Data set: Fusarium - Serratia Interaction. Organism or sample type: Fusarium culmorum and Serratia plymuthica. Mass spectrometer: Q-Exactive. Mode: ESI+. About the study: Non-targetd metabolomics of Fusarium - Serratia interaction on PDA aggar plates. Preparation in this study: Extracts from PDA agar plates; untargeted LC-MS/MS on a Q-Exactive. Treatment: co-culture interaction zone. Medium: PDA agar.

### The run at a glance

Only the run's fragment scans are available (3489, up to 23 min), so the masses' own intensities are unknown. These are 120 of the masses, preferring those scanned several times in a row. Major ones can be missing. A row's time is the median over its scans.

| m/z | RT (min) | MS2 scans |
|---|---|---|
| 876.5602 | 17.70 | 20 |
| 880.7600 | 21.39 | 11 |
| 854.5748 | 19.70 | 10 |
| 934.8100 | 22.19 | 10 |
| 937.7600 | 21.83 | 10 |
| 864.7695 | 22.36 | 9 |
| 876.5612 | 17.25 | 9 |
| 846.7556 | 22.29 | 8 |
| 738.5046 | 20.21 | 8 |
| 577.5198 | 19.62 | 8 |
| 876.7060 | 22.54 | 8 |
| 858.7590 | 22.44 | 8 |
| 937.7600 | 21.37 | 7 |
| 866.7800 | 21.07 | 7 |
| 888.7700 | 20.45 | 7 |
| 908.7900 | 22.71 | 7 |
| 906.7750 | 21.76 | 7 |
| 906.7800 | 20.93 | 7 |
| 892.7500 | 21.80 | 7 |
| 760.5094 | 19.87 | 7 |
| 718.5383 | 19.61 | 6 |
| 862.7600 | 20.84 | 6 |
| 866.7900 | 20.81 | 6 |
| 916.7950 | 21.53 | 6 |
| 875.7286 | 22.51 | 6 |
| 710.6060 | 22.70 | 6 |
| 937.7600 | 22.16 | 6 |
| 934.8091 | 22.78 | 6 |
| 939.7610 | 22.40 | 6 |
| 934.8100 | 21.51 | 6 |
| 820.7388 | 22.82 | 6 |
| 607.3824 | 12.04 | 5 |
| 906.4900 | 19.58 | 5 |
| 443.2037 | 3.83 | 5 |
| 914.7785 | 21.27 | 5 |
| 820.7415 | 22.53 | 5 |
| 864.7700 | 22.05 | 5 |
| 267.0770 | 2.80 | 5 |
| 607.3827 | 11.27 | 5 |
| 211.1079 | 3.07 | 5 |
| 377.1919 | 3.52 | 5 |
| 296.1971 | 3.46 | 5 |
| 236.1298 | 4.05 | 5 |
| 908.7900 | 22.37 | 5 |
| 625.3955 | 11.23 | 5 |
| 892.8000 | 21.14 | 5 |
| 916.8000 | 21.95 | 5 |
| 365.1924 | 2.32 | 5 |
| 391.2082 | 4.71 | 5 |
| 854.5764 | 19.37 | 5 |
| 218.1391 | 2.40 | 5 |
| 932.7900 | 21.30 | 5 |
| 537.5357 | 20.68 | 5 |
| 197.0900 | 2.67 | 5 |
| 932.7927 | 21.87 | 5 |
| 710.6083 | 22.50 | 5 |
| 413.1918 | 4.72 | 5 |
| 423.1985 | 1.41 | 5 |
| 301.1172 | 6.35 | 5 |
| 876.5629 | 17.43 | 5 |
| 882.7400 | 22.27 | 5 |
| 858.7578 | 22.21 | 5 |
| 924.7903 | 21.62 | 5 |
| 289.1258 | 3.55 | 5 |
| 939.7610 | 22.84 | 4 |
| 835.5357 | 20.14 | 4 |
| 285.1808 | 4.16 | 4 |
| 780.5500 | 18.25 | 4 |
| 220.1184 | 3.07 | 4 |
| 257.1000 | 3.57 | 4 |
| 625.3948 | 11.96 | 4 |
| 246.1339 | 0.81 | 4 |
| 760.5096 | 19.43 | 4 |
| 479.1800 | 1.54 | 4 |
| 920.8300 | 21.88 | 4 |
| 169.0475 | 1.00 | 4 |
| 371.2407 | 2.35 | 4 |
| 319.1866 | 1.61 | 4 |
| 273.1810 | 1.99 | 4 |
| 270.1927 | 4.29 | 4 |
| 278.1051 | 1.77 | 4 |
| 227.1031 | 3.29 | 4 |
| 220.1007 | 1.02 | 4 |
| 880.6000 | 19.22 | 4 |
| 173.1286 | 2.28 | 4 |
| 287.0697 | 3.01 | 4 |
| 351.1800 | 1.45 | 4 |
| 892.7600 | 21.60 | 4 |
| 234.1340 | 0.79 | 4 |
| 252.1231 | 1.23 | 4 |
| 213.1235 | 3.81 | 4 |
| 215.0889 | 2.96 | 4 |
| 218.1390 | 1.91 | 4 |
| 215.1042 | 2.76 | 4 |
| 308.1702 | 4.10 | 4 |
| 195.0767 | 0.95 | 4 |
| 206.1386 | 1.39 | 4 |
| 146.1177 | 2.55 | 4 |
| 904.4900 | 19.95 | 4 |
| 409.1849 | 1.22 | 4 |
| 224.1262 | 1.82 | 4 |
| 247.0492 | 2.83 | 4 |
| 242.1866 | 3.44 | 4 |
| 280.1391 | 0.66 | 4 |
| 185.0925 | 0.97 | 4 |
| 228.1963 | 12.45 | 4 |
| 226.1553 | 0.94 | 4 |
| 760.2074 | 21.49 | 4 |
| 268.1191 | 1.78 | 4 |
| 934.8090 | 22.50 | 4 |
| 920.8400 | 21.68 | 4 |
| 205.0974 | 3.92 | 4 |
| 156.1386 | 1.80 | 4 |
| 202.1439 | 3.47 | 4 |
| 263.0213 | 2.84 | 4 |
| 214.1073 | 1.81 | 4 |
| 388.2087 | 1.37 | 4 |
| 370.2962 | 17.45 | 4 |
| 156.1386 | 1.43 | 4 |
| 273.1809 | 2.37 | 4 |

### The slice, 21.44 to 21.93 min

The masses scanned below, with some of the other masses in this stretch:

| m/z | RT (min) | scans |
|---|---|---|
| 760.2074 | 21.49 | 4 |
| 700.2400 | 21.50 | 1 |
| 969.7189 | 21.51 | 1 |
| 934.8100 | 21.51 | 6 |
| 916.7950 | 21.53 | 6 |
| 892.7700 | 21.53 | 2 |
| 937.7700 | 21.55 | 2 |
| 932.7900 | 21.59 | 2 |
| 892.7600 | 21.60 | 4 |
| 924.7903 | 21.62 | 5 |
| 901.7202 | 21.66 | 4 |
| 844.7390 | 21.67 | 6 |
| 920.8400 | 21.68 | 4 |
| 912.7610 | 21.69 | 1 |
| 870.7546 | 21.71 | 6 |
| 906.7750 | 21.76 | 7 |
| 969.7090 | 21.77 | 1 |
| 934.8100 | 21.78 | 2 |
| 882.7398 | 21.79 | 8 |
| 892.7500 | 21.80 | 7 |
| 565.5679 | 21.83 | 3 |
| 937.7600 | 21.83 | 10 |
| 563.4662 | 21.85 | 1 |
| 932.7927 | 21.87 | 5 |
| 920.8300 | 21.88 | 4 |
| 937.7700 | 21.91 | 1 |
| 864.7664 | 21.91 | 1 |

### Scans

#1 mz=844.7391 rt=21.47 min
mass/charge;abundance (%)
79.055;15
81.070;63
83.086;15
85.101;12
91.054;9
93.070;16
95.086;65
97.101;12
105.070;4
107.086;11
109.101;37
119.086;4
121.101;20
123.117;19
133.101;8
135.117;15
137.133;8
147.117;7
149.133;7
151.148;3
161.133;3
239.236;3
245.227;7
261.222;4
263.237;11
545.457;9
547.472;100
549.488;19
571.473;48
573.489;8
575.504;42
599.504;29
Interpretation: Lipid: TG 50:4 (C53H94O6, [M+NH4]+). Only the total of carbons and double bonds is known.
Annotated peaks: 599.504 C39H67O4+; 575.504 C37H67O4+; 573.489 C37H65O4+; 571.473 C37H63O4+; 549.488 C35H65O4+; 547.472 C35H63O4+; 545.457 C35H61O4+; 263.237 C18H31O+; 245.227 C18H29+; 149.133 C11H17+; 147.117 C11H15+; 137.133 C10H17+; 135.117 C10H15+; 133.101 C10H13+; 123.117 C9H15+; 121.101 C9H13+; 119.086 C9H11+; 109.101 C8H13+; 107.086 C8H11+; 97.101 C7H13+; 95.086 C7H11+; 93.070 C7H9+; 91.054 C7H7+; 85.101 C6H13+; 83.086 C6H11+; 81.070 C6H9+; 79.055 C6H7+

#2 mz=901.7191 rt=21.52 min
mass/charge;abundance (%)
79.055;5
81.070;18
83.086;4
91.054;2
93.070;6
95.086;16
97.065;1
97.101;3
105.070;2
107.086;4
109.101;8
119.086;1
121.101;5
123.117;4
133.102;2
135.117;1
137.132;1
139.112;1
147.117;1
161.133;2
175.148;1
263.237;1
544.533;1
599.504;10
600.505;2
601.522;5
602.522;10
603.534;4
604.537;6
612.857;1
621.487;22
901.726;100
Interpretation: Best ion formula, uncertain: C57H98NaO6+.
Annotated peaks: 901.726 C57H98NaO6+ precursor; 263.237 C18H31O+; 175.148 C13H19+; 161.133 C12H17+; 147.117 C11H15+; 135.117 C10H15+; 133.102 C10H13+; 123.117 C9H15+; 121.101 C9H13+; 119.086 C9H11+; 109.101 C8H13+; 107.086 C8H11+; 105.070 C8H9+; 97.101 C7H13+; 97.065 C6H9O+; 95.086 C7H11+; 93.070 C7H9+; 91.054 C7H7+; 83.086 C6H11+; 81.070 C6H9+; 79.055 C6H7+

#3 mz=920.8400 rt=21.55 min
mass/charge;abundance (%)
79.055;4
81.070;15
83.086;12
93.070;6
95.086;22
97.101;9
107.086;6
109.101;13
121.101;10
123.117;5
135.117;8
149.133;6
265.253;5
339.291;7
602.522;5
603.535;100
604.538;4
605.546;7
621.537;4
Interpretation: Fragments with one fitting formula: 149.133 C11H17+, 135.117 C10H15+, 121.101 C9H13+, 109.101 C8H13+, 107.086 C8H11+, 97.101 C7H13+, 95.086 C7H11+, 93.070 C7H9+, 83.086 C6H11+, 81.070 C6H9+. Formula: undetermined. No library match.

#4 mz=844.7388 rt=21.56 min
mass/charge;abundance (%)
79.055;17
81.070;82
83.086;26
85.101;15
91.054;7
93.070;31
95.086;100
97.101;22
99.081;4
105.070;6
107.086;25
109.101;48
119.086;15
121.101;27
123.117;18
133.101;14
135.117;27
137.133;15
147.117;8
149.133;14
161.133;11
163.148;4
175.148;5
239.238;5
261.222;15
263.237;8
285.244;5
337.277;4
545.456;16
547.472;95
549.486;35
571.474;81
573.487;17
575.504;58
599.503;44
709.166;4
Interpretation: Lipid: TG 50:4 (C53H94O6, [M+NH4]+).
Annotated peaks: 599.503 C39H67O4+; 575.504 C37H67O4+; 573.487 C37H65O4+; 571.474 C37H63O4+; 549.486 C35H65O4+; 547.472 C35H63O4+; 545.456 C35H61O4+; 285.244 C17H33O3+; 263.237 C18H31O+; 261.222 C18H29O+; 239.238 C16H31O+; 175.148 C13H19+; 163.148 C12H19+; 161.133 C12H17+; 149.133 C11H17+; 147.117 C11H15+; 137.133 C10H17+; 135.117 C10H15+; 133.101 C10H13+; 123.117 C9H15+; 121.101 C9H13+; 119.086 C9H11+; 109.101 C8H13+; 107.086 C8H11+; 105.070 C8H9+; 99.081 C6H11O+; 97.101 C7H13+; 95.086 C7H11+; 93.070 C7H9+; 91.054 C7H7+; 85.101 C6H13+; 83.086 C6H11+; 81.070 C6H9+; 79.055 C6H7+

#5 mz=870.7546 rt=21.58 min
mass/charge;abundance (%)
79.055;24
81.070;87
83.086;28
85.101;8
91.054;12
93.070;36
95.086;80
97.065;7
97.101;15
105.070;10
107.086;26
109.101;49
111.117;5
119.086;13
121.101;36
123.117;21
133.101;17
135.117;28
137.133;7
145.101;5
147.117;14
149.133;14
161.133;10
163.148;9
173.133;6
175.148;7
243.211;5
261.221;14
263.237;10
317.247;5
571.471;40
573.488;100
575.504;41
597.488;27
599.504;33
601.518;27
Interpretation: [M+NH4]+ of TG 52:5, C55H96O6 (rule-based lipid annotation).
Annotated peaks: 601.518 C39H69O4+; 599.504 C39H67O4+; 597.488 C39H65O4+; 575.504 C37H67O4+; 573.488 C37H65O4+; 571.471 C37H63O4+; 317.247 C21H33O2+; 263.237 C18H31O+; 261.221 C18H29O+; 243.211 C18H27+; 175.148 C13H19+; 173.133 C13H17+; 163.148 C12H19+; 161.133 C12H17+; 149.133 C11H17+; 147.117 C11H15+; 145.101 C11H13+; 137.133 C10H17+; 135.117 C10H15+; 133.101 C10H13+; 123.117 C9H15+; 121.101 C9H13+; 119.086 C9H11+; 111.117 C8H15+; 109.101 C8H13+; 107.086 C8H11+; 105.070 C8H9+; 97.101 C7H13+; 97.065 C6H9O+; 95.086 C7H11+; 93.070 C7H9+; 91.054 C7H7+; 85.101 C6H13+; 83.086 C6H11+; 81.070 C6H9+; 79.055 C6H7+

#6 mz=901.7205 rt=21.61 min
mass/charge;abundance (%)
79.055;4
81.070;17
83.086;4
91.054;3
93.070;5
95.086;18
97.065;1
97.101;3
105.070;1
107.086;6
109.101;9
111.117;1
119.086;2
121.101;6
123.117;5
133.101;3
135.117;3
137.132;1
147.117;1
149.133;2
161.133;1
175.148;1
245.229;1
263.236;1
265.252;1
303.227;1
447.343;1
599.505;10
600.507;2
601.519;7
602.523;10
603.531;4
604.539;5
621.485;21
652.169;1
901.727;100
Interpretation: Best ion formula, uncertain: C57H98NaO6+.
Annotated peaks: 901.727 C57H98NaO6+ precursor; 603.531 C37H72NaO4+; 175.148 C13H19+; 161.133 C12H17+; 149.133 C11H17+; 147.117 C11H15+; 137.132 C10H17+; 135.117 C10H15+; 133.101 C10H13+; 123.117 C9H15+; 121.101 C9H13+; 119.086 C9H11+; 111.117 C8H15+; 109.101 C8H13+; 107.086 C8H11+; 105.070 C8H9+; 97.101 C7H13+; 95.086 C7H11+; 93.070 C7H9+; 91.054 C7H7+; 83.086 C6H11+; 81.070 C6H9+; 79.055 C6H7+

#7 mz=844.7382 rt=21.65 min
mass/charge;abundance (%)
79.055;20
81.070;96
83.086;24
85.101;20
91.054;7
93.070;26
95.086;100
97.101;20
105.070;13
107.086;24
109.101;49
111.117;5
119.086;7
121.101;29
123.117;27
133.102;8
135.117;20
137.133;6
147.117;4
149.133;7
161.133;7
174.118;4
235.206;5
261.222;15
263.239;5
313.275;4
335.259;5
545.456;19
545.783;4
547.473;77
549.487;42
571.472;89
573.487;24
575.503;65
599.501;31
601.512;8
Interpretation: [M+NH4]+ of TG 50:4, C53H94O6 (rule-based lipid annotation). Sum composition; the individual chains are not resolved.
Annotated peaks: 599.501 C39H67O4+; 575.503 C37H67O4+; 573.487 C37H65O4+; 571.472 C37H63O4+; 549.487 C35H65O4+; 547.473 C35H63O4+; 545.456 C35H61O4+; 335.259 C21H35O3+; 313.275 C19H37O3+; 263.239 C18H31O+; 261.222 C18H29O+; 235.206 C16H27O+; 161.133 C12H17+; 149.133 C11H17+; 137.133 C10H17+; 135.117 C10H15+; 133.102 C10H13+; 123.117 C9H15+; 121.101 C9H13+; 119.086 C9H11+; 111.117 C8H15+; 109.101 C8H13+; 107.086 C8H11+; 105.070 C8H9+; 97.101 C7H13+; 95.086 C7H11+; 93.070 C7H9+; 91.054 C7H7+; 85.101 C6H13+; 83.086 C6H11+; 81.070 C6H9+; 79.055 C6H7+

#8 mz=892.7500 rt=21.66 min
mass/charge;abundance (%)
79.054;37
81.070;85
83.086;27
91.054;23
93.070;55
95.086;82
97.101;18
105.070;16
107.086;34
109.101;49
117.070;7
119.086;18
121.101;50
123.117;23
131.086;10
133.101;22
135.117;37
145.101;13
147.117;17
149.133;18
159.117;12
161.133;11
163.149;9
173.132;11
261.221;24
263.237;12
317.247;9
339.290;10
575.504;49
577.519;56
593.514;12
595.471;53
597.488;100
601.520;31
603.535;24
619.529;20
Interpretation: Fragments with one fitting formula: 163.149 C12H19+, 161.133 C12H17+, 159.117 C12H15+, 149.133 C11H17+, 147.117 C11H15+, 145.101 C11H13+, 135.117 C10H15+, 133.101 C10H13+, 131.086 C10H11+, 123.117 C9H15+, 121.101 C9H13+, 119.086 C9H11+, 117.070 C9H9+, 109.101 C8H13+, 107.086 C8H11+, 105.070 C8H9+, 97.101 C7H13+, 95.086 C7H11+, 93.070 C7H9+, 91.054 C7H7+, 83.086 C6H11+, 81.070 C6H9+, 79.054 C6H7+. Commonly read as 91.054 (benzyl or tropylium), though other structures fit. Formula: undetermined. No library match.

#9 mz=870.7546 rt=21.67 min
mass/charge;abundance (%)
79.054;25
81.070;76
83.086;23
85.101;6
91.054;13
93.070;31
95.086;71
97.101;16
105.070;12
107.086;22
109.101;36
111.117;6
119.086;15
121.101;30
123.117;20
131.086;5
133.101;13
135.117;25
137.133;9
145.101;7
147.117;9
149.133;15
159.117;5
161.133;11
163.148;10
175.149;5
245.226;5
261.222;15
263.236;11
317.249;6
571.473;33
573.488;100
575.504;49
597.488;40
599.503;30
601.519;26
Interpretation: [M+NH4]+ of TG 52:5, C55H96O6 (rule-based lipid annotation). Sum composition; the individual chains are not resolved.
Annotated peaks: 601.519 C39H69O4+; 599.503 C39H67O4+; 597.488 C39H65O4+; 575.504 C37H67O4+; 573.488 C37H65O4+; 571.473 C37H63O4+; 317.249 C21H33O2+; 263.236 C18H31O+; 261.222 C18H29O+; 245.226 C18H29+; 175.149 C13H19+; 163.148 C12H19+; 161.133 C12H17+; 159.117 C12H15+; 149.133 C11H17+; 147.117 C11H15+; 145.101 C11H13+; 137.133 C10H17+; 135.117 C10H15+; 133.101 C10H13+; 131.086 C10H11+; 123.117 C9H15+; 121.101 C9H13+; 119.086 C9H11+; 111.117 C8H15+; 109.101 C8H13+; 107.086 C8H11+; 105.070 C8H9+; 97.101 C7H13+; 95.086 C7H11+; 93.070 C7H9+; 91.054 C7H7+; 85.101 C6H13+; 83.086 C6H11+; 81.070 C6H9+; 79.054 C6H7+

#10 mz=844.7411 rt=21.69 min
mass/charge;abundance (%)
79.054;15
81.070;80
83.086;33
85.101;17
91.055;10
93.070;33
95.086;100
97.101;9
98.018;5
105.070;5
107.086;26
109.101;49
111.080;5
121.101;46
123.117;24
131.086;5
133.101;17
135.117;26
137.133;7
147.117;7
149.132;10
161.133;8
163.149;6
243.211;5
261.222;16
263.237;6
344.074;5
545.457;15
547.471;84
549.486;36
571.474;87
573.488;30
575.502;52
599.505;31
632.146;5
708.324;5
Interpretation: Level 3: TG 50:4 | C53H94O6 | [M+NH4]+. Only the total of carbons and double bonds is known.
Annotated peaks: 599.505 C39H67O4+; 575.502 C37H67O4+; 573.488 C37H65O4+; 571.474 C37H63O4+; 549.486 C35H65O4+; 547.471 C35H63O4+; 545.457 C35H61O4+; 263.237 C18H31O+; 261.222 C18H29O+; 243.211 C18H27+; 163.149 C12H19+; 161.133 C12H17+; 149.132 C11H17+; 147.117 C11H15+; 137.133 C10H17+; 135.117 C10H15+; 133.101 C10H13+; 131.086 C10H11+; 123.117 C9H15+; 121.101 C9H13+; 111.080 C7H11O+; 109.101 C8H13+; 107.086 C8H11+; 105.070 C8H9+; 97.101 C7H13+; 95.086 C7H11+; 93.070 C7H9+; 91.055 C7H7+; 85.101 C6H13+; 83.086 C6H11+; 81.070 C6H9+; 79.054 C6H7+

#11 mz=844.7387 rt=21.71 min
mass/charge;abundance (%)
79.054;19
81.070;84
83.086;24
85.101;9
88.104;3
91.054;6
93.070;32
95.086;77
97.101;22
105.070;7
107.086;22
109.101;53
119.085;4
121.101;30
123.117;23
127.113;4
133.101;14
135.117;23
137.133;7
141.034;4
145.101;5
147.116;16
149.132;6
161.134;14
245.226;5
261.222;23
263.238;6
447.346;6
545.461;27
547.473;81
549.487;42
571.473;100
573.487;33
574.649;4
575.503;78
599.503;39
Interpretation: triacylglycerol; TG 50:4; C53H94O6; [M+NH4]+. Sum composition; the individual chains are not resolved.
Annotated peaks: 599.503 C39H67O4+; 575.503 C37H67O4+; 573.487 C37H65O4+; 571.473 C37H63O4+; 549.487 C35H65O4+; 547.473 C35H63O4+; 545.461 C35H61O4+; 447.346 C28H47O4+; 263.238 C18H31O+; 261.222 C18H29O+; 245.226 C18H29+; 161.134 C12H17+; 149.132 C11H17+; 147.116 C11H15+; 145.101 C11H13+; 137.133 C10H17+; 135.117 C10H15+; 133.101 C10H13+; 123.117 C9H15+; 121.101 C9H13+; 119.085 C9H11+; 109.101 C8H13+; 107.086 C8H11+; 105.070 C8H9+; 97.101 C7H13+; 95.086 C7H11+; 93.070 C7H9+; 91.054 C7H7+; 85.101 C6H13+; 83.086 C6H11+; 81.070 C6H9+; 79.054 C6H7+

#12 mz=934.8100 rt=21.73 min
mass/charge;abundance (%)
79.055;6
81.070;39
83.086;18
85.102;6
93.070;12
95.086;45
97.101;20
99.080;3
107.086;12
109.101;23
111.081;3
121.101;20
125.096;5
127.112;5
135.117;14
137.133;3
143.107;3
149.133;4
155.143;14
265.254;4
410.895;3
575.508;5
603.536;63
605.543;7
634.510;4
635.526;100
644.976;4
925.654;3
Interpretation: C57H108NO8+; most likely C57H104O8 as [M+NH4]+. No structure assigned. Class: Glycerolipids.
Candidates for C57H104O8 [M+NH4]+, with the chance of each: CCCCCCCCC=CCCCCCCCC(=O)OCC(COC(=O)CCCCCCCOC(=O)CCCCCCCCC)OC(=O)CCCCCCCC=CCCCCCCCC (in silico) (0.13); none of these (0.87)
Annotated peaks: 635.526 C39H71O6+; 603.536 C39H71O4+; 575.508 C37H67O4+; 265.254 C18H33O+; 155.143 C10H19O+; 149.133 C11H17+; 135.117 C10H15+; 127.112 C8H15O+; 125.096 C8H13O+; 121.101 C9H13+; 109.101 C8H13+; 107.086 C8H11+; 97.101 C7H13+; 95.086 C7H11+; 93.070 C7H9+; 85.102 C6H13+; 83.086 C6H11+; 81.070 C6H9+; 79.055 C6H7+

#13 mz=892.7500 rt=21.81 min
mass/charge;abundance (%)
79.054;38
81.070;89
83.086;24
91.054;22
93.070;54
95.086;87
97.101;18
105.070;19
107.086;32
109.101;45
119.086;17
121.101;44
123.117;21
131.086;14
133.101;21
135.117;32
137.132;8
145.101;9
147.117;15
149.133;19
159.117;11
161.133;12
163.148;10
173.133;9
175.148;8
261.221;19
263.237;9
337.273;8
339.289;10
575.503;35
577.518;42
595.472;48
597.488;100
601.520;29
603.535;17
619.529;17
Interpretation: Fragments with one fitting formula: 173.133 C13H17+, 163.148 C12H19+, 161.133 C12H17+, 159.117 C12H15+, 149.133 C11H17+, 147.117 C11H15+, 145.101 C11H13+, 137.132 C10H17+, 135.117 C10H15+, 133.101 C10H13+, 131.086 C10H11+, 123.117 C9H15+, 121.101 C9H13+, 119.086 C9H11+, 109.101 C8H13+, 107.086 C8H11+, 105.070 C8H9+, 97.101 C7H13+, 95.086 C7H11+, 93.070 C7H9+, 91.054 C7H7+, 83.086 C6H11+, 81.070 C6H9+, 79.054 C6H7+. Commonly read as 91.054 (benzyl or tropylium), though other structures fit. Formula: undetermined. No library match.

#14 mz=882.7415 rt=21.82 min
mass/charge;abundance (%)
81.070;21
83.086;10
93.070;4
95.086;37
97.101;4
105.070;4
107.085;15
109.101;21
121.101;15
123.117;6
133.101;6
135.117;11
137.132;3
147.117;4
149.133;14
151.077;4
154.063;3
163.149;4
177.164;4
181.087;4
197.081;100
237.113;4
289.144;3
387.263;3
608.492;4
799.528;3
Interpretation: Fragments with one fitting formula: 149.133 C11H17+, 135.117 C10H15+, 133.101 C10H13+, 123.117 C9H15+, 121.101 C9H13+, 109.101 C8H13+, 107.085 C8H11+, 95.086 C7H11+, 83.086 C6H11+, 81.070 C6H9+. Formula: undetermined. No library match.

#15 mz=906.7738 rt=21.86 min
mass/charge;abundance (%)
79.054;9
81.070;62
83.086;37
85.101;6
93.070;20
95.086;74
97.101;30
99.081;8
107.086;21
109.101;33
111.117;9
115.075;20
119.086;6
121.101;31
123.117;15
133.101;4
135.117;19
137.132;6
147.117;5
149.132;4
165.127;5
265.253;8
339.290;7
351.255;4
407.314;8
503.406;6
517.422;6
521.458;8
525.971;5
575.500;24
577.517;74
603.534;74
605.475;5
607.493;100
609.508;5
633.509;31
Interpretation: Best ion formula, uncertain: C55H104NO8+.
Annotated peaks: 633.509 C39H69O6+; 609.508 C37H69O6+; 607.493 C37H67O6+; 605.475 C37H65O6+; 603.534 C39H71O4+; 577.517 C37H69O4+; 575.500 C37H67O4+; 521.458 C33H61O4+; 407.314 C25H43O4+; 351.255 C21H35O4+; 339.290 C21H39O3+; 265.253 C18H33O+; 165.127 C11H17O+; 149.132 C11H17+; 147.117 C11H15+; 137.132 C10H17+; 135.117 C10H15+; 123.117 C9H15+; 121.101 C9H13+; 119.086 C9H11+; 115.075 C6H11O2+; 111.117 C8H15+; 109.101 C8H13+; 107.086 C8H11+; 99.081 C6H11O+; 97.101 C7H13+; 95.086 C7H11+; 93.070 C7H9+; 85.101 C6H13+; 83.086 C6H11+; 81.070 C6H9+; 79.054 C6H7+

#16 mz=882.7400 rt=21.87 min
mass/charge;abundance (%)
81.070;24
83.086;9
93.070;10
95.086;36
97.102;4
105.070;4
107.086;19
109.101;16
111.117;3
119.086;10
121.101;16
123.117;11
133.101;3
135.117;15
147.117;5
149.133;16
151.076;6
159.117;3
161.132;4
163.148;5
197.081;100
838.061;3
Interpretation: [M+NH4]+ of C59H92O4, probably Ubiquinol, COc1c(O)c(C)c(CC=C(C)CCC=C(C)CCC=C(C)CCC=C(C)CCC=C(C)CCC=C(C)CCC=C(C)CCC=C(C)CCC=C(C)CCC=C(C)C)c(O)c1OC.
Candidates for C59H92O4 [M+NH4]+, with the chance of each: Ubiquinol, COc1c(O)c(C)c(CC=C(C)CCC=C(C)CCC=C(C)CCC=C(C)CCC=C(C)CCC=C(C)CCC=C(C)CCC=C(C)CCC=C(C)CCC=C(C)C)c(O)c1OC (0.72); none of these (0.28)
Annotated peaks: 197.081 C10H13O4+ (*Cc1c(C)c(O)c(OC)c(OC)c1O); 163.148 C12H19+; 151.076 C9H11O2+; 149.133 C11H17+; 147.117 C11H15+; 135.117 C10H15+; 123.117 C9H15+ (*C=C(C)CCC=C(C)C); 121.101 C9H13+; 119.086 C9H11+; 109.101 C8H13+; 107.086 C8H11+; 95.086 C7H11+; 93.070 C7H9+; 83.086 C6H11+ (*CCC=C(C)C); 81.070 C6H9+

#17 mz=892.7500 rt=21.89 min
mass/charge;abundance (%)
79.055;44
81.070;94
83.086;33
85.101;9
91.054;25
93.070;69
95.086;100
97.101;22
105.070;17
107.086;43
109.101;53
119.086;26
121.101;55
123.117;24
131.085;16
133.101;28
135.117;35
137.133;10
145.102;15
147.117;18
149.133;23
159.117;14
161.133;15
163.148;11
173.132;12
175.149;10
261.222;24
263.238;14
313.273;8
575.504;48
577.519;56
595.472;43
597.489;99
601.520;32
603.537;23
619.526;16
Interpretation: Fragments with one fitting formula: 173.132 C13H17+, 163.148 C12H19+, 161.133 C12H17+, 159.117 C12H15+, 149.133 C11H17+, 147.117 C11H15+, 145.102 C11H13+, 137.133 C10H17+, 135.117 C10H15+, 133.101 C10H13+, 131.085 C10H11+, 123.117 C9H15+, 121.101 C9H13+, 119.086 C9H11+, 109.101 C8H13+, 107.086 C8H11+, 105.070 C8H9+, 97.101 C7H13+, 95.086 C7H11+, 93.070 C7H9+, 91.054 C7H7+, 85.101 C6H13+, 83.086 C6H11+, 81.070 C6H9+, 79.055 C6H7+. Commonly read as 91.054 (benzyl or tropylium), though other structures fit. Formula: undetermined. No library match.

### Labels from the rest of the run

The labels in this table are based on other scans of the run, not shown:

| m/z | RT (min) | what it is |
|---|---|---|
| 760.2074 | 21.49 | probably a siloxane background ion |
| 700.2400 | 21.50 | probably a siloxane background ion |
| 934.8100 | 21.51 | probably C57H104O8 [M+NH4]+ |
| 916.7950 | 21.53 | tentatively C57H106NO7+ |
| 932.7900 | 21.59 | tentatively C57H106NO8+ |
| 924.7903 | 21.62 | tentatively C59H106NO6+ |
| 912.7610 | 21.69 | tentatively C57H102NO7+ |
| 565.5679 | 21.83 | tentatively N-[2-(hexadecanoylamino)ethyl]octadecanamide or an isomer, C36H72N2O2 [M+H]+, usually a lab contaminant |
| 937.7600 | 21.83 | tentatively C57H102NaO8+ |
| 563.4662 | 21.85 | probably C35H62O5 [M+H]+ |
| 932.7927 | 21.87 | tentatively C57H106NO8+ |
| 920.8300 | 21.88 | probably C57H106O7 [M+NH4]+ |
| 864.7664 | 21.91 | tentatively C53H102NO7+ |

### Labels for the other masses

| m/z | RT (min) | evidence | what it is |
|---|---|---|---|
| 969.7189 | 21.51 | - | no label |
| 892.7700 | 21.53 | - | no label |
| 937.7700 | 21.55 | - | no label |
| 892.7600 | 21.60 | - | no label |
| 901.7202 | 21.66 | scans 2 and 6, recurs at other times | tentatively C57H98NaO6+ (perhaps background, or a peak's tail) |
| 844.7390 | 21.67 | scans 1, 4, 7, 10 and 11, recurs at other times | TG 50:4, C53H94O6 [M+NH4]+ (perhaps background, or a peak's tail) |
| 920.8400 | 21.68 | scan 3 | no label |
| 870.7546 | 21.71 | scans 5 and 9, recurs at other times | TG 52:5, C55H96O6 [M+NH4]+ (perhaps background, or a peak's tail) |
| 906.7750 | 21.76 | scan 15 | tentatively C55H104NO8+ |
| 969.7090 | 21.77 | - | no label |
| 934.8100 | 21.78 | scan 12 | probably C57H104O8 [M+NH4]+ |
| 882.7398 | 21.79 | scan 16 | likely Ubiquinol, C59H92O4 [M+NH4]+ |
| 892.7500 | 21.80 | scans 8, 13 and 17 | no label |
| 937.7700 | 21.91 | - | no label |